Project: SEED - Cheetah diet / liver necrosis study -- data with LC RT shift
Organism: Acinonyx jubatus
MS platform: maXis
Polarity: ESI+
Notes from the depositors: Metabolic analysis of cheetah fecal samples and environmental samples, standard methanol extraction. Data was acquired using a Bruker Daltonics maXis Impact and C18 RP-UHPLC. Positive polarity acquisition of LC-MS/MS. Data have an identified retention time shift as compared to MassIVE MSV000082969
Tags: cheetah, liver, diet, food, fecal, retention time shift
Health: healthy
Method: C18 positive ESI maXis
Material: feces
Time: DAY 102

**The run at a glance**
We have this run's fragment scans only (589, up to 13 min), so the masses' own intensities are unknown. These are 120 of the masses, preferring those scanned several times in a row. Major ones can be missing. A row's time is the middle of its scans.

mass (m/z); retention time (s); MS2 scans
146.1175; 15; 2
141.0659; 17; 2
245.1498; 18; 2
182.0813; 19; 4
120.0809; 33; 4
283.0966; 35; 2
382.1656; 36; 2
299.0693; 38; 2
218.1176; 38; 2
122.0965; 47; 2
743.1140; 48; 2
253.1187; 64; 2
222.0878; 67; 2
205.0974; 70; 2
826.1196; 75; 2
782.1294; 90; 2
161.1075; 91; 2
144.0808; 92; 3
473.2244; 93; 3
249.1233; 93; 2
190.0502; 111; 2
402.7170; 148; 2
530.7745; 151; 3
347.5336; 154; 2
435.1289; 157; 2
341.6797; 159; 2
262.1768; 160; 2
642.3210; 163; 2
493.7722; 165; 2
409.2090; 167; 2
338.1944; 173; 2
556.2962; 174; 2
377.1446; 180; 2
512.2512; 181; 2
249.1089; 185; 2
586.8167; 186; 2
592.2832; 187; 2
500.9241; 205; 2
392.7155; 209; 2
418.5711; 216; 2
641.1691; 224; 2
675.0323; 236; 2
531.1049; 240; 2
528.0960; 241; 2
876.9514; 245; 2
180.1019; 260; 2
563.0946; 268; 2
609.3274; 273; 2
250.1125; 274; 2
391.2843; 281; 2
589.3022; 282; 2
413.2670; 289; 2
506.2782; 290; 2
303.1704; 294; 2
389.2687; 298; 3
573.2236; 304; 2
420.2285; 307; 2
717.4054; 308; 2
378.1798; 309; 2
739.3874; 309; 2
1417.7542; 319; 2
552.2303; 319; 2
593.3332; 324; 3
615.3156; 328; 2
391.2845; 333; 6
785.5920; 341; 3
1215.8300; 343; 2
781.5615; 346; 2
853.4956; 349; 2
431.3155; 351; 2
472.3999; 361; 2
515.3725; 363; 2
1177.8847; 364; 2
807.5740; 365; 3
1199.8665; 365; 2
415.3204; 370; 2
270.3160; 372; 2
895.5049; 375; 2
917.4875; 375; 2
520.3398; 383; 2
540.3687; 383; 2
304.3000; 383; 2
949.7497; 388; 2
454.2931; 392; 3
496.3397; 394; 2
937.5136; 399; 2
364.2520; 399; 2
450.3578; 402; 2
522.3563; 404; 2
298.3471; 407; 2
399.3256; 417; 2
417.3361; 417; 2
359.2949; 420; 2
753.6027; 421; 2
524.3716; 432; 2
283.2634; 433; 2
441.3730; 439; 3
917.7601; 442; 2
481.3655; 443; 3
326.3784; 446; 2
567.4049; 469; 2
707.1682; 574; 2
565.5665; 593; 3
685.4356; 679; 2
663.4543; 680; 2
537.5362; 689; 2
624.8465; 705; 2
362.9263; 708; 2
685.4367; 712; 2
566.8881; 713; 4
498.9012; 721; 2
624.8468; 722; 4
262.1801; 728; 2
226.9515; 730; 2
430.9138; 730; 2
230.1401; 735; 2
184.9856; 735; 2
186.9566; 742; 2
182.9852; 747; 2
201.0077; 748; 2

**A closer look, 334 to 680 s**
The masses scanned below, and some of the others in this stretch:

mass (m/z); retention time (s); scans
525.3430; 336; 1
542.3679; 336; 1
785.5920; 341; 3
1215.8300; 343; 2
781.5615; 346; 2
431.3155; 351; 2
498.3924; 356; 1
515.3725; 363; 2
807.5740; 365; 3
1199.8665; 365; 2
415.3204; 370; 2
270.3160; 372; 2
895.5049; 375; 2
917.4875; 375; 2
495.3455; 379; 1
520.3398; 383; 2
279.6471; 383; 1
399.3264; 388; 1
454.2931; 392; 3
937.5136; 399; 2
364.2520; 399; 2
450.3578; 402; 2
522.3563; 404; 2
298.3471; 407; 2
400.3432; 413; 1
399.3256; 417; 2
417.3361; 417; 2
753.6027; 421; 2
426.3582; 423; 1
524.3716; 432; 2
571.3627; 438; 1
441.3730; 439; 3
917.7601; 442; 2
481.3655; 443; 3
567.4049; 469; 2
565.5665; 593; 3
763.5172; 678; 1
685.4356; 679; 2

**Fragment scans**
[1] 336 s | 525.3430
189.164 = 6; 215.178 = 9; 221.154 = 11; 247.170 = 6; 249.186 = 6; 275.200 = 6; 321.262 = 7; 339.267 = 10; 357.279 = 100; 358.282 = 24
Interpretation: C29H49O8+; most likely C29H48O8 as [M+H]+. No structure assigned. Class: Steroids and steroid derivatives.
Fragment ions: 189.164 C14H21+; 221.154 C14H21O2+; 247.170 C16H23O2+; 275.200 C18H27O2+; 357.279 C24H37O2+ loss of C5H12O6
Candidates for C29H48O8 [M+H]+, with the chance of each: CC(CCC(=O)O)C1CCC2C3C(O)CC4CC(OC5OCC(O)C(O)C5O)CCC4(C)C3CCC12C (in silico), p=0.08; CC(CCC(=O)O)C1CCC2C3C(OC4OCC(O)C(O)C4O)CC4CC(O)CCC4(C)C3CCC12C (in silico), p=0.06; something else, p=0.86

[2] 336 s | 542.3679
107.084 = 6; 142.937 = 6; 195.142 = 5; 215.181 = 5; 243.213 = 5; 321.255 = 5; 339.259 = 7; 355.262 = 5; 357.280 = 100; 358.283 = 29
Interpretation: Comes out with scan 1, and the two masses fit one molecule, C29H48O8, as [M+H]+ there and [M+NH4]+ here. That would make the ion C29H52NO8+.

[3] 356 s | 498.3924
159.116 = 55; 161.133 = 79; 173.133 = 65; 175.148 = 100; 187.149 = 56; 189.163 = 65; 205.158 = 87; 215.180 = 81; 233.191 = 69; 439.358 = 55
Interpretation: The ion is C32H52NO3+.
Fragment ions: 159.116 C12H15+; 161.133 C12H17+; 173.133 C13H17+; 175.148 C13H19+; 187.149 C14H19+; 189.163 C14H21+; 205.158 C14H21O+; 215.180 C16H23+; 233.191 C16H25O+; 439.358 C30H47O2+ loss of C2H5NO

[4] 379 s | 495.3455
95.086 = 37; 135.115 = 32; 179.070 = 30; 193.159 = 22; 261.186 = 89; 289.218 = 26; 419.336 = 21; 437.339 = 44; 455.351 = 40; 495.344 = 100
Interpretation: C30H48NaO4+; most likely C30H48O4 as [M+Na]+. No structure assigned.
Fragment ions: 95.086 C7H11+; 179.070 C10H11O3+; 193.159 C13H21O+; 261.186 C17H25O2+; 437.339 C28H46NaO2+ loss of C2H2O2; 495.344 C30H48NaO4+ precursor
Candidates for C30H48O4 [M+Na]+, with the chance of each: Hederagenin, CC1(C)CCC2(C(=O)O)CCC3(C)C(=CCC4C5(C)CCC(O)C(C)(CO)C5CCC43C)C2C1, p=0.03; CC1(C)CC(O)C2(C)CCC3(C)C(=CC(=O)C4C5(C)CCC(O)C(C)(CO)C5CCC43C)C2C1, p=0.03; Maslinic acid, CC1(C)CCC2(C(=O)O)CCC3(C)C(=CCC4C5(C)CC(O)C(O)C(C)(C)C5CCC43C)C2C1, p=0.03; Corosolic acid, CC1CCC2(C(=O)O)CCC3(C)C(=CCC4C5(C)CC(O)C(O)C(C)(C)C5CCC43C)C2C1C, p=0.03; something else, p=0.88

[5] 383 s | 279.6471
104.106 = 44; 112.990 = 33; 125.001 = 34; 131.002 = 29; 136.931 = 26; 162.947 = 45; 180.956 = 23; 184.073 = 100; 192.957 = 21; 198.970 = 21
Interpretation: No annotation.

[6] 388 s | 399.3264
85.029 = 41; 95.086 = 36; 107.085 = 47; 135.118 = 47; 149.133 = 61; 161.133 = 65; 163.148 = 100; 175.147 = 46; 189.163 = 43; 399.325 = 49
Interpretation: The ion is C27H43O2+.
Fragment ions: 85.029 C4H5O2+; 95.086 C7H11+; 107.085 C8H11+; 149.133 C11H17+; 161.133 C12H17+; 163.148 C12H19+; 175.147 C13H19+; 189.163 C14H21+; 399.325 C27H43O2+ precursor

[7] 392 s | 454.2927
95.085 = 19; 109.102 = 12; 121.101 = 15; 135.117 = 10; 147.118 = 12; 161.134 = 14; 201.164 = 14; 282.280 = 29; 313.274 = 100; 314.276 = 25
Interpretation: Level 3: LPE 16:0 | C21H44NO7P | [M+H]+.
Fragment ions: 109.102 C8H13+; 121.101 C9H13+; 135.117 C10H15+; 147.118 C11H15+; 201.164 C15H21+; 282.280 C18H36NO+ loss of C3H9O6P; 313.274 C19H37O3+ loss of C2H8NO4P

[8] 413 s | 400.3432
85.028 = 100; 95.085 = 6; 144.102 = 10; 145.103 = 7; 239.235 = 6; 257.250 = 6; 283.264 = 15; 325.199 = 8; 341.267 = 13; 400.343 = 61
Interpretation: Level 3: CAR 16:0 | C23H45NO4 | [M+H]+. The spectrum gives chain length, not branching or attachment site.
Fragment ions: 85.028 C4H5O2+; 95.085 C7H11+; 144.102 C7H14NO2+; 283.264 C18H35O2+ loss of C5H11NO2; 400.343 C23H46NO4+ precursor

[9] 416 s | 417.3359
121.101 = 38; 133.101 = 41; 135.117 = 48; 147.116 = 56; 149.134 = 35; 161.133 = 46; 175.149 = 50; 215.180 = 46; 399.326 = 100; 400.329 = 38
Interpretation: The ion is C27H45O3+. Class: Steroids and steroid derivatives.
Fragment ions: 121.101 C9H13+; 133.101 C10H13+; 135.117 C10H15+; 147.116 C11H15+; 161.133 C12H17+; 175.149 C13H19+; 215.180 C16H23+; 399.326 C27H43O2+ loss of H2O

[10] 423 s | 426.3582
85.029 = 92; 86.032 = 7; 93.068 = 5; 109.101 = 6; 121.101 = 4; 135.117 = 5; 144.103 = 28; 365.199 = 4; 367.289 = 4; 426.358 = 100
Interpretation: The ion is C25H48NO4+. Class: Fatty Acyls. This scan alone may not settle the call.
Fragment ions: 85.029 C4H5O2+; 109.101 C8H13+; 121.101 C9H13+; 135.117 C10H15+; 426.358 C25H48NO4+ precursor

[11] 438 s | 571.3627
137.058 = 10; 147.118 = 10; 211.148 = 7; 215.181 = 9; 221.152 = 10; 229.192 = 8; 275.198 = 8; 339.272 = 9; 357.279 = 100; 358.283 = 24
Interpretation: C34H51O7+; most likely C34H50O7 as [M+H]+. No structure assigned. Another ion of the same compound would help confirm this.
Fragment ions: 147.118 C11H15+; 211.148 C16H19+; 357.279 C24H37O2+

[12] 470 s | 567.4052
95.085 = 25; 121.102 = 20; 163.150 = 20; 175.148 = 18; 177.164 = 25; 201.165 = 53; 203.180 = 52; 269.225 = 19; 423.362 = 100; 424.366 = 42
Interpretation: Best ion formula, uncertain: C36H55O5+.
Fragment ions: 95.085 C7H11+; 121.102 C9H13+; 175.148 C13H19+; 177.164 C13H21+; 201.165 C15H21+; 203.180 C15H23+; 423.362 C30H47O+ loss of C6H8O4
Candidates for C36H56O6 [M+H-H2O]+, with the chance of each: CC1=C(O)C(=O)CC(OC2CC(C)(C)CC3C4=CCC5C6(C)CCC(O)C(C)(CO)C6CCC5(C)C4(C)CCC23C)O1, p=0.14; something else, p=0.86

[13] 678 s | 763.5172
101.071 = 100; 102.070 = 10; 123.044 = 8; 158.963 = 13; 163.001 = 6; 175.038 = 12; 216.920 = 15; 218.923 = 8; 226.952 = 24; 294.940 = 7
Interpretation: Fragments with one fitting formula: 123.044 C7H7O2+, 101.071 C4H9N2O+.

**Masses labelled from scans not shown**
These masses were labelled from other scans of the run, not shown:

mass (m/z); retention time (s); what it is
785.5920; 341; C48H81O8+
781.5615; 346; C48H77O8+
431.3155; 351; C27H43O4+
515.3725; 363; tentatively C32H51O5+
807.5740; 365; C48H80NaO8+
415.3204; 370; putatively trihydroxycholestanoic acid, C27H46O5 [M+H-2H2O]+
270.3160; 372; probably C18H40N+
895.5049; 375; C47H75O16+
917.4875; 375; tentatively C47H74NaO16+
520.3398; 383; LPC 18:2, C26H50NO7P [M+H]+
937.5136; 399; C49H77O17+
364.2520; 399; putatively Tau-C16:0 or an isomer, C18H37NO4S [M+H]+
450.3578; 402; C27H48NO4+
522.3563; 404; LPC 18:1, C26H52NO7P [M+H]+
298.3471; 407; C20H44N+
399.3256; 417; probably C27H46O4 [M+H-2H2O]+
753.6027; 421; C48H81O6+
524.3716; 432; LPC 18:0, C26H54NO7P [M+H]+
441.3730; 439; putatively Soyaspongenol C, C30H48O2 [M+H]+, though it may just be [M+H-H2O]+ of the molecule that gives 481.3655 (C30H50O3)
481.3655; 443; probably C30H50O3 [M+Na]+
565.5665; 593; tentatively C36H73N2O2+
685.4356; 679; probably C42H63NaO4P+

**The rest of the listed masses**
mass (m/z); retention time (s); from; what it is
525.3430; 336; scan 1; probably C29H48O8 [M+H]+
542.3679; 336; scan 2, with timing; probably [M+NH4]+ of the molecule that gives 525.3430 (C29H48O8)
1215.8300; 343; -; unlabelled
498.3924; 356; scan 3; C32H52NO3+
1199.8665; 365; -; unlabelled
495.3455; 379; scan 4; probably C30H48O4 [M+Na]+
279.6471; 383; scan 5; unlabelled
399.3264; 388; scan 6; C27H43O2+
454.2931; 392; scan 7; LPE 16:0, C21H44NO7P [M+H]+
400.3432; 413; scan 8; CAR 16:0, C23H45NO4 [M+H]+
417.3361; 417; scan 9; C27H45O3+
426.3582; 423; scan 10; probably C25H48NO4+
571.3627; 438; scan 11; probably C34H50O7 [M+H]+
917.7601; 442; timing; probably [2M+H]+ of the molecule that gives 481.3655 (C30H50O3)
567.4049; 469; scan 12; tentatively C36H55O5+
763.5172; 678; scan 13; unlabelled

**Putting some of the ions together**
- At 336 s, 2 masses probably come from one molecule, C29H48O8: 525.3430 [M+H]+ and 542.3679 [M+NH4]+.
- At 443 s, 2 masses probably come from one molecule, C30H50O3: 481.3655 [M+Na]+ and 917.7601 [2M+H]+.